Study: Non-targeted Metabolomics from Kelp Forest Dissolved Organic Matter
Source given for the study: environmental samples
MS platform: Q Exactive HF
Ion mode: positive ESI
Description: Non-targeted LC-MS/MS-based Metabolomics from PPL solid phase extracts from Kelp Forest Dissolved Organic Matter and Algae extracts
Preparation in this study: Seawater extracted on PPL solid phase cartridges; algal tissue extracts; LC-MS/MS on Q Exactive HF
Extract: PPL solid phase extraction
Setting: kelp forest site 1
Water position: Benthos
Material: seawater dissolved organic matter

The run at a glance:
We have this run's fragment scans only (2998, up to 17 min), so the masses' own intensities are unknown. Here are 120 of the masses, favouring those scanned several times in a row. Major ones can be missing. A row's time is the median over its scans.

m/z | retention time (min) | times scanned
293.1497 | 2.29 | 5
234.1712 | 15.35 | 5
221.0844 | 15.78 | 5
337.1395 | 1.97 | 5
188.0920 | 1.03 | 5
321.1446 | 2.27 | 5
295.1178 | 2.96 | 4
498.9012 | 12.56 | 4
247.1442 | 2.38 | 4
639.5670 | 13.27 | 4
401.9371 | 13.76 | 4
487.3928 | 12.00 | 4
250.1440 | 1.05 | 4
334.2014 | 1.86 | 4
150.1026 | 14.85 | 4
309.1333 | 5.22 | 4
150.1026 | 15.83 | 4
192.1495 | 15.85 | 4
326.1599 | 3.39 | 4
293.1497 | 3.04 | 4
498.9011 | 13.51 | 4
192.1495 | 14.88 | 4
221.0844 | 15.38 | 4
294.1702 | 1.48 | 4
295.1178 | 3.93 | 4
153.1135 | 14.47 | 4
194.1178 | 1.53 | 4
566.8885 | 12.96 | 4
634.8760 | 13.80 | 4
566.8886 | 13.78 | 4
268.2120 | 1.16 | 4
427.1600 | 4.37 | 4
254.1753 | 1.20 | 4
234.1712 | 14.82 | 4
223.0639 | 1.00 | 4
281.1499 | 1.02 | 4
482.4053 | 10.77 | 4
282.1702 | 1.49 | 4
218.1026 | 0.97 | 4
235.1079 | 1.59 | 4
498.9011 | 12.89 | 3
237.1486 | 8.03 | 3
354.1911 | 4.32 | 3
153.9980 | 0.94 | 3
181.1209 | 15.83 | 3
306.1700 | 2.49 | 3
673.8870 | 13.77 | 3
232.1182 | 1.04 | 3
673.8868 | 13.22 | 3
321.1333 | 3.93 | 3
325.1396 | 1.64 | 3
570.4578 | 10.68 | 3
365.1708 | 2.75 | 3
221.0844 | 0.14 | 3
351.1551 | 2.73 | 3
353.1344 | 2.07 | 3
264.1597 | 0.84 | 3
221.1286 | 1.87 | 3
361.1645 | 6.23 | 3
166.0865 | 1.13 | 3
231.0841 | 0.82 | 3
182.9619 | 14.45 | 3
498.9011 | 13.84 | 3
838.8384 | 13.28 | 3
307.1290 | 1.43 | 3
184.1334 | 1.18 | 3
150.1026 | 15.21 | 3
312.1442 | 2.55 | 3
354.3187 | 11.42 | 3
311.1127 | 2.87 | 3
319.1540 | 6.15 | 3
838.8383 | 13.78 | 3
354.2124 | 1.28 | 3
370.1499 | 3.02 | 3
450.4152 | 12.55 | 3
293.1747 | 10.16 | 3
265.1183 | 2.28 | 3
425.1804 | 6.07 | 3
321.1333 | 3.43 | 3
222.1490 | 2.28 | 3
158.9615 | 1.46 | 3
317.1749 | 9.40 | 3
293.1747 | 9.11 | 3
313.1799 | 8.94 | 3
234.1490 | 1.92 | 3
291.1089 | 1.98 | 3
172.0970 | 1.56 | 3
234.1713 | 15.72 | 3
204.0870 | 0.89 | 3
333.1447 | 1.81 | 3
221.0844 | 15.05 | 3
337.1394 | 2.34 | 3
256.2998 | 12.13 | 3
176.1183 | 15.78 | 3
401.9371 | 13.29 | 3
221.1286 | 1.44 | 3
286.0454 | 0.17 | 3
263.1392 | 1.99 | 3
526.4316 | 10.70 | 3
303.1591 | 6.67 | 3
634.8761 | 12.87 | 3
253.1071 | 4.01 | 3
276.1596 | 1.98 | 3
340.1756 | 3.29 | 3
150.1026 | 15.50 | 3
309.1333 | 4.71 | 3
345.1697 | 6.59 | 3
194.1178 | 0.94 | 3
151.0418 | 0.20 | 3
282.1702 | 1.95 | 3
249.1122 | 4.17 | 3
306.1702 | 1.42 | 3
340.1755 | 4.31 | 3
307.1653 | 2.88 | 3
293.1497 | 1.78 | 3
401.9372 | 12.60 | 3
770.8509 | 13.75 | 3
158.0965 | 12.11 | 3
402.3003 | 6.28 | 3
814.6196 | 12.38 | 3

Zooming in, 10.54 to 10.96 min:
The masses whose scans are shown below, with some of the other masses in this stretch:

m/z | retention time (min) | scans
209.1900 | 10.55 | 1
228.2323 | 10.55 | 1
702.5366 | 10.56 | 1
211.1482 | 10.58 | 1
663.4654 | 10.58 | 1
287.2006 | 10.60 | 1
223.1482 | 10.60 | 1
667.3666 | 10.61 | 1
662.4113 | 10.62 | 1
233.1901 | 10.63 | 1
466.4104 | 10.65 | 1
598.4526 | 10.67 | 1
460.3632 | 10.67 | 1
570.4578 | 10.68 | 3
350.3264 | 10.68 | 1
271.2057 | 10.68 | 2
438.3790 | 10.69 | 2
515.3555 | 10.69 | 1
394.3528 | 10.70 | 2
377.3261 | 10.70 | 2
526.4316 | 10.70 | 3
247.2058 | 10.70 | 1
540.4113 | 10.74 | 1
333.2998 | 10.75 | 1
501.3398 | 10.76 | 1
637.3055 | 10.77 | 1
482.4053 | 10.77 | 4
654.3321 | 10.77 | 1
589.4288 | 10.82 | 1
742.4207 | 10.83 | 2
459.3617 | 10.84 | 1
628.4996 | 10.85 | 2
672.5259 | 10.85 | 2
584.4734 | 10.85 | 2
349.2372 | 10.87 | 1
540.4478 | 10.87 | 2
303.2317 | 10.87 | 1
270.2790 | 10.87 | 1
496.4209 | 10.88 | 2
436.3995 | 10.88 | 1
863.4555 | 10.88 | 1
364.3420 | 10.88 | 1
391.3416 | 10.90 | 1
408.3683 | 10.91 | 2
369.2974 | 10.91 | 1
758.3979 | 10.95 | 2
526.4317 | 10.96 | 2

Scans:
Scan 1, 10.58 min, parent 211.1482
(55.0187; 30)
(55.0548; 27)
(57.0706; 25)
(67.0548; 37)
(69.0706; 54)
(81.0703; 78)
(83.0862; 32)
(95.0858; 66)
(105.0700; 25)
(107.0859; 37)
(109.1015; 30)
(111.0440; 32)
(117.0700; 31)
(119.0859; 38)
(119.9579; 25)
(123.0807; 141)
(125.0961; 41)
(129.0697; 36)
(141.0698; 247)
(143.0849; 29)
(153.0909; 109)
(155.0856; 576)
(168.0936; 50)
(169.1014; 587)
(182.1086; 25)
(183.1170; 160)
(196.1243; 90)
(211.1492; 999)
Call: The ion is C16H19+. Estimated probability 0.99.
Assigned peaks:
  55.0548: C4H7+
  57.0706: C4H9+
  67.0548: C5H7+
  69.0706: C5H9+
  81.0703: C6H9+
  83.0862: C6H11+
  95.0858: C7H11+
  105.0700: C8H9+
  107.0859: C8H11+
  109.1015: C8H13+
  117.0700: C9H9+
  119.0859: C9H11+
  129.0697: C10H9+
  141.0698: C11H9+
  155.0856: C12H11+
  169.1014: C13H13+
  183.1170: C14H15+
  196.1243: C15H16+•
  211.1492: C16H19+ (precursor)

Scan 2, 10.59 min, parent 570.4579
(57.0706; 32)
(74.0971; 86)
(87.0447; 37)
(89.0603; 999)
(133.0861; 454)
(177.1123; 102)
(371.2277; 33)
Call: Likely formula C29H60O9 ([M+NH4]+, ion C29H64NO9+). Estimated probability 0.95.
Ranked candidates for C29H60O9 [M+NH4]+:
  26% CCCCCCCCCCCC(C)OCCOCCOCCOCCOCCOCCOCCOCCO
  14% CCCCCCCCCCCCCOCCOCCOCCOCCOCCOCCOCCOCCO
  4% CCCCCCCCCCC(CC)OCCOCCOCCOCCOCCOCCOCCOCCO (in silico)
  3% CCCCCCC(CCCCCC)OCCOCCOCCOCCOCCOCCOCCOCCO (in silico)
  53% not listed
Assigned peaks:
  89.0603: C4H9O2+
  133.0861: C6H13O3+
  177.1123: C8H17O4+

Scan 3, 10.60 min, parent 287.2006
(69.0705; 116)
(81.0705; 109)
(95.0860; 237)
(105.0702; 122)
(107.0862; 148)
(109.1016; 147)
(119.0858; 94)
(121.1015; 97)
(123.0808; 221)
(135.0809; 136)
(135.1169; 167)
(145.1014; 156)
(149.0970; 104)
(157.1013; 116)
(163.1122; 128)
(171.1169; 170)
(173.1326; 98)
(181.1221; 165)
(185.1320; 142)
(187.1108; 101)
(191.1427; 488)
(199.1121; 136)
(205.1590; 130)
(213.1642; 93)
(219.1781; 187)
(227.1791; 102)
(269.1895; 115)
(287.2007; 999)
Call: The ion is C19H27O2+. Estimated probability 1.00.
Assigned peaks:
  69.0705: C5H9+
  81.0705: C6H9+
  95.0860: C7H11+
  105.0702: C8H9+
  107.0862: C8H11+
  109.1016: C8H13+
  119.0858: C9H11+
  121.1015: C9H13+
  123.0808: C8H11O+
  135.0809: C9H11O+
  135.1169: C10H15+
  145.1014: C11H13+
  149.0970: C10H13O+
  157.1013: C12H13+
  163.1122: C11H15O+
  171.1169: C13H15+
  173.1326: C13H17+
  181.1221: C11H17O2+
  185.1320: C14H17+
  191.1427: C13H19O+
  199.1121: C14H15O+
  205.1590: C14H21O+
  213.1642: C16H21+
  227.1791: C17H23+
  287.2007: C19H27O2+ (precursor)

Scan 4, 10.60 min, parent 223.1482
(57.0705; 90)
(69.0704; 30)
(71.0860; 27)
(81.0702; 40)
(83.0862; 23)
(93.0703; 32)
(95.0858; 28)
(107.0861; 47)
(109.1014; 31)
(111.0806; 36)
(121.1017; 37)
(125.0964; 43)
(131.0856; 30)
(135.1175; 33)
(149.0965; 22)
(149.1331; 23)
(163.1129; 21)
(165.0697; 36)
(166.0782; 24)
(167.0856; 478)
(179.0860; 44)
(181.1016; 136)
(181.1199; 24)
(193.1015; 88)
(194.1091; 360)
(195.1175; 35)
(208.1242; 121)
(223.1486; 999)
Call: The ion is C17H19+. Estimated probability 0.98.
Assigned peaks:
  57.0705: C4H9+
  69.0704: C5H9+
  71.0860: C5H11+
  81.0702: C6H9+
  83.0862: C6H11+
  93.0703: C7H9+
  95.0858: C7H11+
  107.0861: C8H11+
  109.1014: C8H13+
  121.1017: C9H13+
  131.0856: C10H11+
  135.1175: C10H15+
  165.0697: C13H9+
  167.0856: C13H11+
  179.0860: C14H11+
  181.1016: C14H13+
  193.1015: C15H13+
  194.1091: C15H14+•
  195.1175: C15H15+
  208.1242: C16H16+•
  223.1486: C17H19+ (precursor)

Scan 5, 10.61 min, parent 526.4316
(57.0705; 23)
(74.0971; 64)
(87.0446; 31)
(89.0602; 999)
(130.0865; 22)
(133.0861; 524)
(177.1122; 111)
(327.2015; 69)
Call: Likely formula C27H56O8 ([M+NH4]+, ion C27H60NO8+). Estimated probability 0.98. Likely class: Organooxygen compounds.
Ranked candidates for C27H56O8 [M+NH4]+:
  19% CCCCCCCCCCCCCOCCOCCOCCOCCOCCOCCOCCO
  10% CCCCCCCCCCCC(C)OCCOCCOCCOCCOCCOCCOCCO (in silico)
  71% not listed
Assigned peaks:
  327.2015: C14H31O8+

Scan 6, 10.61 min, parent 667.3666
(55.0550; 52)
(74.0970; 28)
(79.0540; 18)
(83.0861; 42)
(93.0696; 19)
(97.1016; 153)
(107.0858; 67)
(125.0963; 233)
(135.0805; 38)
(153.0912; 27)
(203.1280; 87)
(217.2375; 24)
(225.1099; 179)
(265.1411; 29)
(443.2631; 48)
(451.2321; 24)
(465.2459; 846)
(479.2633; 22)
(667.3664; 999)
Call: Likely formula C33H56O12 ([M+Na]+, ion C33H56NaO12+). Estimated probability 0.97.
Ranked candidates for C33H56O12 [M+Na]+:
  20% COC(=O)CCCCCCCC(=O)OCC(COC(=O)CCCCCCCC(=O)OC)OC(=O)CCCCCCCC(=O)OC (in silico)
  80% not listed
Assigned peaks:
  55.0550: C4H7+
  83.0861: C6H11+
  97.1016: C7H13+
  107.0858: C8H11+
  125.0963: C8H13O+
  135.0805: C9H11O+
  203.1280: C10H19O4+
  225.1099: C10H18NaO4+
  443.2631: C21H40NaO8+
  465.2459: C23H38NaO8+
  667.3664: C33H56NaO12+ (precursor)

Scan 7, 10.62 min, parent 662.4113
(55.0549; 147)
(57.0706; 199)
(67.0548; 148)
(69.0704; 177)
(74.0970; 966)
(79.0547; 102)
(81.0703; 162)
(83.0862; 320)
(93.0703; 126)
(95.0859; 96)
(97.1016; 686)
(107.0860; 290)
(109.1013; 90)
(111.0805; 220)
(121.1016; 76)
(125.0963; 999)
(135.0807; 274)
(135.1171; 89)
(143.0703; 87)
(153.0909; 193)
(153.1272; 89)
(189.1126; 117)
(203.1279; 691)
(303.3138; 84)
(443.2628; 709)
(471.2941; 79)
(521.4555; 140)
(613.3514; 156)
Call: Appears at about the same time as scan 6, and together they fit one molecule, C33H56O12, as [M+Na]+ there and [M+NH4]+ here. The ion is then C33H60NO12+.
Assigned peaks:
  55.0549: C4H7+
  57.0706: C4H9+
  67.0548: C5H7+
  69.0704: C5H9+
  79.0547: C6H7+
  81.0703: C6H9+
  83.0862: C6H11+
  93.0703: C7H9+
  95.0859: C7H11+
  97.1016: C7H13+
  107.0860: C8H11+
  109.1013: C8H13+
  111.0805: C7H11O+
  121.1016: C9H13+
  125.0963: C8H13O+
  135.0807: C9H11O+
  135.1171: C10H15+
  143.0703: C7H11O3+
  153.0909: C9H13O2+
  153.1272: C10H17O+
  189.1126: C9H17O4+
  203.1279: C10H19O4+

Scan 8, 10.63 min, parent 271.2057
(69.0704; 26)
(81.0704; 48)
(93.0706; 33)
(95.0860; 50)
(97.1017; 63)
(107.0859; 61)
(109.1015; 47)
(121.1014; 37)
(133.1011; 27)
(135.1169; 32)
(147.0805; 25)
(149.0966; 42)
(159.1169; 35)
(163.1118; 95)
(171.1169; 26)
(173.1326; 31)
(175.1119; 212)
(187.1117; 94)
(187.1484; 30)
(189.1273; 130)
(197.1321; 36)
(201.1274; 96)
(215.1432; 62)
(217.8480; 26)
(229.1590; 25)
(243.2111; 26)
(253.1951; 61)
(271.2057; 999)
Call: The ion is C19H27O+. Estimated probability 1.00.
Assigned peaks:
  69.0704: C5H9+
  81.0704: C6H9+
  93.0706: C7H9+
  95.0860: C7H11+
  97.1017: C7H13+
  107.0859: C8H11+
  109.1015: C8H13+
  121.1014: C9H13+
  133.1011: C10H13+
  135.1169: C10H15+
  147.0805: C10H11O+
  149.0966: C10H13O+
  159.1169: C12H15+
  163.1118: C11H15O+
  171.1169: C13H15+
  173.1326: C13H17+
  175.1119: C12H15O+
  187.1117: C13H15O+
  187.1484: C14H19+
  189.1273: C13H17O+
  197.1321: C15H17+
  201.1274: C14H17O+
  215.1432: C15H19O+
  229.1590: C16H21O+
  243.2111: C18H27+
  253.1951: C19H25+
  271.2057: C19H27O+ (precursor)

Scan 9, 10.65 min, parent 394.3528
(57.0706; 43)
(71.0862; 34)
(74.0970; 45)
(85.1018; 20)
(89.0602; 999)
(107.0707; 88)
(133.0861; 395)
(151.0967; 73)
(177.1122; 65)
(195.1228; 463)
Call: Likely formula C21H44O5 ([M+NH4]+, ion C21H48NO5+). Estimated probability 0.98.
Ranked candidates for C21H44O5 [M+NH4]+:
  13% 2-[2-[2-(2-tridecoxyethoxy)ethoxy]ethoxy]ethanol, CCCCCCCCCCCCCOCCOCCOCCOCCO
  6% 2-[2-[2-(2-tridecan-7-yloxyethoxy)ethoxy]ethoxy]ethanol, CCCCCCC(CCCCCC)OCCOCCOCCOCCO
  4% CCCCCCCCCCCC(C)OCCOCCOCCOCCO (in silico)
  77% not listed
Assigned peaks:
  57.0706: C4H9+
  107.0707: C4H11O3+
  151.0967: C6H15O4+
  195.1228: C8H19O5+

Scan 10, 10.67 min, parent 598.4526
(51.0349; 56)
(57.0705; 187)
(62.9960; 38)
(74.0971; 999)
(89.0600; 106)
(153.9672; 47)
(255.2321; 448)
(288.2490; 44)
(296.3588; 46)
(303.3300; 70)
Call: The ion is C30H64NO10+. Estimated probability 0.98.
Assigned peaks:
  57.0705: C4H9+
  89.0600: C4H9O2+
  255.2321: C16H31O2+

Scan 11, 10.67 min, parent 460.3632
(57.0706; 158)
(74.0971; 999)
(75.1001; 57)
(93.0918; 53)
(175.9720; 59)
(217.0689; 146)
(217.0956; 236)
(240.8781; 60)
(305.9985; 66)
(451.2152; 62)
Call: Tentative composition C25H50NO6+. Another ion of the same compound would help confirm this. Estimated probability 0.73.
Assigned peaks:
  57.0706: C4H9+
  74.0971: C4H12N+

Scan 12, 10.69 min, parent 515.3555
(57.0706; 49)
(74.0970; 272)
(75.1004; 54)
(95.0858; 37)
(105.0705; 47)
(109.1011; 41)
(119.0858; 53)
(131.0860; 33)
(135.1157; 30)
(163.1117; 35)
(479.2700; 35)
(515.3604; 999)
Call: Small ions: 163.1117 C11H15O+, 131.0860 C10H11+, 119.0858 C9H11+, 109.1011 C8H13+, 105.0705 C8H9+, 95.0858 C7H11+, 74.0970 C4H12N+. Formula: undetermined. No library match.

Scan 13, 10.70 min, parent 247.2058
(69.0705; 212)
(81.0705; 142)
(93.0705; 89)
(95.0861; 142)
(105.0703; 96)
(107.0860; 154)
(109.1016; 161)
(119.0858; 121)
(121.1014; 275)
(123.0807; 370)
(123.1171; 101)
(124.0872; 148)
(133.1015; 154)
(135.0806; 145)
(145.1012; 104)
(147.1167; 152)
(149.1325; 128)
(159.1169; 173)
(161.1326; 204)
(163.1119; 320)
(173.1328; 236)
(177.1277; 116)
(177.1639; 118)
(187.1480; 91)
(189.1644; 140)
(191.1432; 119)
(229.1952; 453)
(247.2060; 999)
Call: The ion is C17H27O+. Estimated probability 1.00. Likely class: Prenol lipids.
Ranked candidates for C17H26O [M+H]+:
  9% Acetylcedrene, CC(=O)C1=C(C)C2CC3(C1)C(C)CCC3C2(C)C
  4% C=C1CCC23CC1C(C)(C)C2C(C(C)=O)CC3C
  87% not listed
Assigned peaks:
  69.0705: C5H9+
  81.0705: C6H9+
  93.0705: C7H9+
  95.0861: C7H11+
  105.0703: C8H9+
  107.0860: C8H11+
  109.1016: C8H13+
  119.0858: C9H11+
  121.1014: C9H13+
  123.0807: C8H11O+
  123.1171: C9H15+
  133.1015: C10H13+
  135.0806: C9H11O+
  145.1012: C11H13+
  147.1167: C11H15+
  149.1325: C11H17+
  159.1169: C12H15+
  161.1326: C12H17+
  163.1119: C11H15O+
  173.1328: C13H17+
  177.1277: C12H17O+
  177.1639: C13H21+
  187.1480: C14H19+
  189.1644: C14H21+
  191.1432: C13H19O+
  229.1952: C17H25+
  247.2060: C17H27O+ (precursor)

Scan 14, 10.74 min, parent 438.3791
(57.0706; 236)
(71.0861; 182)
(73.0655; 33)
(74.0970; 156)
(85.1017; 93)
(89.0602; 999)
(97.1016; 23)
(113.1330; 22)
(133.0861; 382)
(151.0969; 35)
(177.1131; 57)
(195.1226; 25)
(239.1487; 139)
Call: Likely formula C23H48O6 ([M+NH4]+, ion C23H52NO6+). Estimated probability 0.98. Likely class: Organooxygen compounds.
Assigned peaks:
  57.0706: C4H9+
  71.0861: C5H11+
  85.1017: C6H13+
  239.1487: C10H23O6+

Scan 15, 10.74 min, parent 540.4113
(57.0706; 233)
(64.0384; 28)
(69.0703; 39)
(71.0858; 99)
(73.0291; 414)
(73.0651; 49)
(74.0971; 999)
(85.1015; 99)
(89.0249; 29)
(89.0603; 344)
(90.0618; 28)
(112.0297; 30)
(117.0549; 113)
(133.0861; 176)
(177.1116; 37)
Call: The ion is C27H58NO9+. Estimated probability 0.91.
Assigned peaks:
  57.0706: C4H9+
  71.0858: C5H11+
  73.0291: C3H5O2+
  73.0651: C4H9O+
  85.1015: C6H13+
  89.0603: C4H9O2+
  117.0549: C5H9O3+
  133.0861: C6H13O3+

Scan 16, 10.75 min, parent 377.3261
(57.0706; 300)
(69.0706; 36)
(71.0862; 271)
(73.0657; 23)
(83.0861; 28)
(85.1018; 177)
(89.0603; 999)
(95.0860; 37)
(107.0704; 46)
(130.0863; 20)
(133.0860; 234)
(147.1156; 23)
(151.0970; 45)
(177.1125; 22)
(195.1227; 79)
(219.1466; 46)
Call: Elutes with scan 9, and the two masses fit one molecule, C21H44O5, as [M+NH4]+ there and [M+H]+ here. Tentatively 2-[2-[2-(2-tridecoxyethoxy)ethoxy]ethoxy]ethanol, CCCCCCCCCCCCCOCCOCCOCCOCCO or a related isomer (C21H44O5, [M+H]+). Estimated probability 0.58.
Assigned peaks:
  57.0706: C4H9+
  71.0862: C5H11+
  85.1018: C6H13+
  107.0704: C4H11O3+
  151.0970: C6H15O4+
  195.1227: C8H19O5+

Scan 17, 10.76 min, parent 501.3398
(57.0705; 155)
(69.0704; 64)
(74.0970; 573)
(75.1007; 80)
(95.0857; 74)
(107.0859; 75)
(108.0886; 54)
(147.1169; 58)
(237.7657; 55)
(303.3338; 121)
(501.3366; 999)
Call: Small ions: 147.1169 C11H15+, 107.0859 C8H11+, 95.0857 C7H11+, 74.0970 C4H12N+, 69.0704 C5H9+. Formula: undetermined. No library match.

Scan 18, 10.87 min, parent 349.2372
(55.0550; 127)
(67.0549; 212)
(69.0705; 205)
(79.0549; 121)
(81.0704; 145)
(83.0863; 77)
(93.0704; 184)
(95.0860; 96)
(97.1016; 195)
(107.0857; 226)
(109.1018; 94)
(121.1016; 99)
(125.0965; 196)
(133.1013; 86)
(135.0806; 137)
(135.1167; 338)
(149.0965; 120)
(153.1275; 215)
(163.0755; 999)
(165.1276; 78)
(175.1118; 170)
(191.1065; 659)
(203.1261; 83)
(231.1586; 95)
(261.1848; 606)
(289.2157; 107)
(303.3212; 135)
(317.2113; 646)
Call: Likely formula C21H32O4 ([M+H]+, ion C21H33O4+). Estimated probability 0.87.
Assigned peaks:
  55.0550: C4H7+
  67.0549: C5H7+
  69.0705: C5H9+
  79.0549: C6H7+
  81.0704: C6H9+
  83.0863: C6H11+
  93.0704: C7H9+
  95.0860: C7H11+
  97.1016: C7H13+
  107.0857: C8H11+
  109.1018: C8H13+
  121.1016: C9H13+
  125.0965: C8H13O+
  133.1013: C10H13+
  135.0806: C9H11O+
  135.1167: C10H15+
  149.0965: C10H13O+
  153.1275: C10H17O+
  163.0755: C10H11O2+
  165.1276: C11H17O+
  175.1118: C12H15O+
  191.1065: C12H15O2+
  261.1848: C17H25O2+
  317.2113: C20H29O3+

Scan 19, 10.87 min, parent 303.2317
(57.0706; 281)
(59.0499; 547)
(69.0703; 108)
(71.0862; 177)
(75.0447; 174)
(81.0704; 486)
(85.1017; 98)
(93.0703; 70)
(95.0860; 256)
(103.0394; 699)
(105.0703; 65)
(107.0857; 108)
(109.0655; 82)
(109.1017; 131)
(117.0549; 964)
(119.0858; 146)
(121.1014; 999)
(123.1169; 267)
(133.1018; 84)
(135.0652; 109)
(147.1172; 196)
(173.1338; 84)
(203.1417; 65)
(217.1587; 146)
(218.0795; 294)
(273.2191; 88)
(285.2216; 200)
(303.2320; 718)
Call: The ion is C20H31O2+. Estimated probability 1.00.
Ranked candidates for C20H30O2 [M+H]+:
  6% Daturabietatriene, CC(C)(O)c1ccc2c(c1)CCC1C(C)(CO)CCCC21C
  5% C=CC(C)(O)C=CC=C(C)C=CC1=C(C)CC(O)CC1(C)C
  3% C=CC1(C)C=C2CCC3C(C)(C(=O)O)CCCC3(C)C2CC1
  86% not listed
Assigned peaks:
  57.0706: C4H9+
  59.0499: C3H7O+
  69.0703: C5H9+
  71.0862: C5H11+
  75.0447: C3H7O2+
  81.0704: C6H9+
  85.1017: C6H13+
  93.0703: C7H9+
  95.0860: C7H11+
  105.0703: C8H9+
  107.0857: C8H11+
  109.0655: C7H9O+
  109.1017: C8H13+
  119.0858: C9H11+
  121.1014: C9H13+
  123.1169: C9H15+
  133.1018: C10H13+
  147.1172: C11H15+
  173.1338: C13H17+
  217.1587: C15H21O+
  285.2216: C20H29O+
  303.2320: C20H31O2+ (precursor)

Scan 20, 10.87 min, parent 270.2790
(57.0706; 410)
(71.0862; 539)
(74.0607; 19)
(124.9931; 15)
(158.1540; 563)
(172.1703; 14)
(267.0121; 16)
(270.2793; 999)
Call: Likely formula C17H35NO ([M+H]+, ion C17H36NO+). Estimated probability 0.97.
Ranked candidates for C17H35NO [M+H]+:
  28% N,N-bis(2-ethylhexyl)formamide, CCCCC(CC)CN(C=O)CC(CC)CCCC
  6% N,N-dioctylformamide, CCCCCCCCN(C=O)CCCCCCCC
  4% N-octylnonanamide, CCCCCCCCNC(=O)CCCCCCCC
  62% not listed
Assigned peaks:
  57.0706: C4H9+
  71.0862: C5H11+
  158.1540: C9H20NO+
  270.2793: C17H36NO+ (precursor)

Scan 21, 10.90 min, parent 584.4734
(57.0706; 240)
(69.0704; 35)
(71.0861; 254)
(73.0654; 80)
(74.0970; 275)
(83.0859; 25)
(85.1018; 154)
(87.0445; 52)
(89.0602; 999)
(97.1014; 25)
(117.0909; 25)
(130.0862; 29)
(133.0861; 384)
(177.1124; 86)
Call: The ion is C30H66NO9+. Estimated probability 1.00.
Assigned peaks:
  57.0706: C4H9+
  71.0861: C5H11+
  73.0654: C4H9O+
  85.1018: C6H13+
  87.0445: C4H7O2+
  89.0602: C4H9O2+
  133.0861: C6H13O3+
  177.1124: C8H17O4+

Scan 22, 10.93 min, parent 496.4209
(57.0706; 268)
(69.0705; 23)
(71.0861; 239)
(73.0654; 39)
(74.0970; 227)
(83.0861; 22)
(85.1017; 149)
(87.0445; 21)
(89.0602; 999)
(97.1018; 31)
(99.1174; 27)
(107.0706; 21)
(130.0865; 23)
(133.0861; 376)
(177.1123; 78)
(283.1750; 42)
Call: The ion is C26H58NO7+. Estimated probability 0.99.
Assigned peaks:
  57.0706: C4H9+
  71.0861: C5H11+
  85.1017: C6H13+
  283.1750: C12H27O7+

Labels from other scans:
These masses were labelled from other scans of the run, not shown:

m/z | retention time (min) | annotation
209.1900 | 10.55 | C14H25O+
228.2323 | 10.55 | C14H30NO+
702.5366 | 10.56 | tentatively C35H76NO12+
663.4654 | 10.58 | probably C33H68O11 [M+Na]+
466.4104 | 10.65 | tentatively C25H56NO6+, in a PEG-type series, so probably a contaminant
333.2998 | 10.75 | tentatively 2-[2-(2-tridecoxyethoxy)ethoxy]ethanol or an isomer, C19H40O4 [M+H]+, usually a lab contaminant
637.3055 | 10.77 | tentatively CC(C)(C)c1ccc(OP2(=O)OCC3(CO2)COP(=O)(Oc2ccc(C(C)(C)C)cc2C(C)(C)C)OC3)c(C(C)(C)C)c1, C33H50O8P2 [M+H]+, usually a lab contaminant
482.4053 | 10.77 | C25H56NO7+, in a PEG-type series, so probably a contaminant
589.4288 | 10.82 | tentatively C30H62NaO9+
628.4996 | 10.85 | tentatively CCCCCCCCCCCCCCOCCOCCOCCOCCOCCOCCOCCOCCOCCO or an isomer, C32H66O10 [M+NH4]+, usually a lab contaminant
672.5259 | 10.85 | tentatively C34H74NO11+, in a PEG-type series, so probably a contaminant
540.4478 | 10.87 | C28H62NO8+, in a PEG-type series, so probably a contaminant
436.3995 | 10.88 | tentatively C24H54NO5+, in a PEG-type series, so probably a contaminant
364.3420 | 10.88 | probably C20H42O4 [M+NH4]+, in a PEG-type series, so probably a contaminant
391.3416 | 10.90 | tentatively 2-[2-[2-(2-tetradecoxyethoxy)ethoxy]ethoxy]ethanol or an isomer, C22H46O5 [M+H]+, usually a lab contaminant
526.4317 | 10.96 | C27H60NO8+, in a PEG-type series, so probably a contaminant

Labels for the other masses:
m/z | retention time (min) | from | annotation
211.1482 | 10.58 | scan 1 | C16H19+
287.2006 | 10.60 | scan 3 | C19H27O2+
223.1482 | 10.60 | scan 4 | C17H19+
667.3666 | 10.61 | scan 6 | probably C33H56O12 [M+Na]+
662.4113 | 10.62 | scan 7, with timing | probably [M+NH4]+ of the molecule that gives 667.3666 (C33H56O12)
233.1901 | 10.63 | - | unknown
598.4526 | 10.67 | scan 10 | C30H64NO10+
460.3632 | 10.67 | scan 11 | tentatively C25H50NO6+
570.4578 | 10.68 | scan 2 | probably C29H60O9 [M+NH4]+, in a PEG-type series, so probably a contaminant
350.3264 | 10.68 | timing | probably [M+NH4]+ of the molecule that gives 333.2998 (tentatively 2-[2-(2-tridecoxyethoxy)ethoxy]ethanol or an isomer), usually a lab contaminant
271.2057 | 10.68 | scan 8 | C19H27O+
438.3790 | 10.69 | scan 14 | probably C23H48O6 [M+NH4]+, in a PEG-type series, so probably a contaminant
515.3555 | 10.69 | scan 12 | unknown
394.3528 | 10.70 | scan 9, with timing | probably [M+NH4]+ of the molecule that gives 377.3261 (C21H44O5), usually a lab contaminant
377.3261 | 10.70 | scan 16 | tentatively 2-[2-[2-(2-tridecoxyethoxy)ethoxy]ethoxy]ethanol or an isomer, C21H44O5 [M+H]+, usually a lab contaminant
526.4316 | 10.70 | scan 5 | probably C27H56O8 [M+NH4]+, in a PEG-type series, so probably a contaminant
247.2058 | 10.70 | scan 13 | C17H27O+
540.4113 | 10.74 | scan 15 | C27H58NO9+
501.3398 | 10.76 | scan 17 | unknown
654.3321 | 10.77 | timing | probably [M+NH4]+ of the molecule that gives 637.3055 (C33H50O8P2), usually a lab contaminant
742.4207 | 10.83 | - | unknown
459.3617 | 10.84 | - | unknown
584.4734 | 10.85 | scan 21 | C30H66NO9+, in a PEG-type series, so probably a contaminant
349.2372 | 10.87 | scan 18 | probably C21H32O4 [M+H]+
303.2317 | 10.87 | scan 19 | C20H31O2+
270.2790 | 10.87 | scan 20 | probably C17H35NO [M+H]+
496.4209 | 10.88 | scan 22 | C26H58NO7+, in a PEG-type series, so probably a contaminant
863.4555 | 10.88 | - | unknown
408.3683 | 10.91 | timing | probably [M+NH4]+ of the molecule that gives 391.3416 (C22H46O5), usually a lab contaminant
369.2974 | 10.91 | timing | probably [M+Na]+ of the molecule that gives 364.3420 (C20H42O4), in a PEG-type series, so probably a contaminant
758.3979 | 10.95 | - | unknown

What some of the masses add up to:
- At 10.61 min, 2 masses probably come from one molecule, C33H56O12: 667.3666 [M+Na]+ and 662.4113 [M+NH4]+.
- At 10.70 min, 2 masses probably come from one molecule, tentatively 2-[2-[2-(2-tridecoxyethoxy)ethoxy]ethoxy]ethanol or an isomer (C21H44O5), usually a lab contaminant: 377.3261 [M+H]+ and 394.3528 [M+NH4]+.
- At 10.75 min, 2 masses probably come from one molecule, tentatively 2-[2-(2-tridecoxyethoxy)ethoxy]ethanol or an isomer (C19H40O4), usually a lab contaminant: 333.2998 [M+H]+ and 350.3264 [M+NH4]+.
- At 10.77 min, 2 masses probably come from one molecule, tentatively CC(C)(C)c1ccc(OP2(=O)OCC3(CO2)COP(=O)(Oc2ccc(C(C)(C)C)cc2C(C)(C)C)OC3)c(C(C)(C)C)c1 (C33H50O8P2), usually a lab contaminant: 637.3055 [M+H]+ and 654.3321 [M+NH4]+.
- At 10.88 min, 2 masses probably come from one molecule, C20H42O4, in a PEG-type series, so probably a contaminant: 364.3420 [M+NH4]+ and 369.2974 [M+Na]+.
- At 10.90 min, 2 masses probably come from one molecule, tentatively 2-[2-[2-(2-tetradecoxyethoxy)ethoxy]ethoxy]ethanol or an isomer (C22H46O5), usually a lab contaminant: 391.3416 [M+H]+ and 408.3683 [M+NH4]+.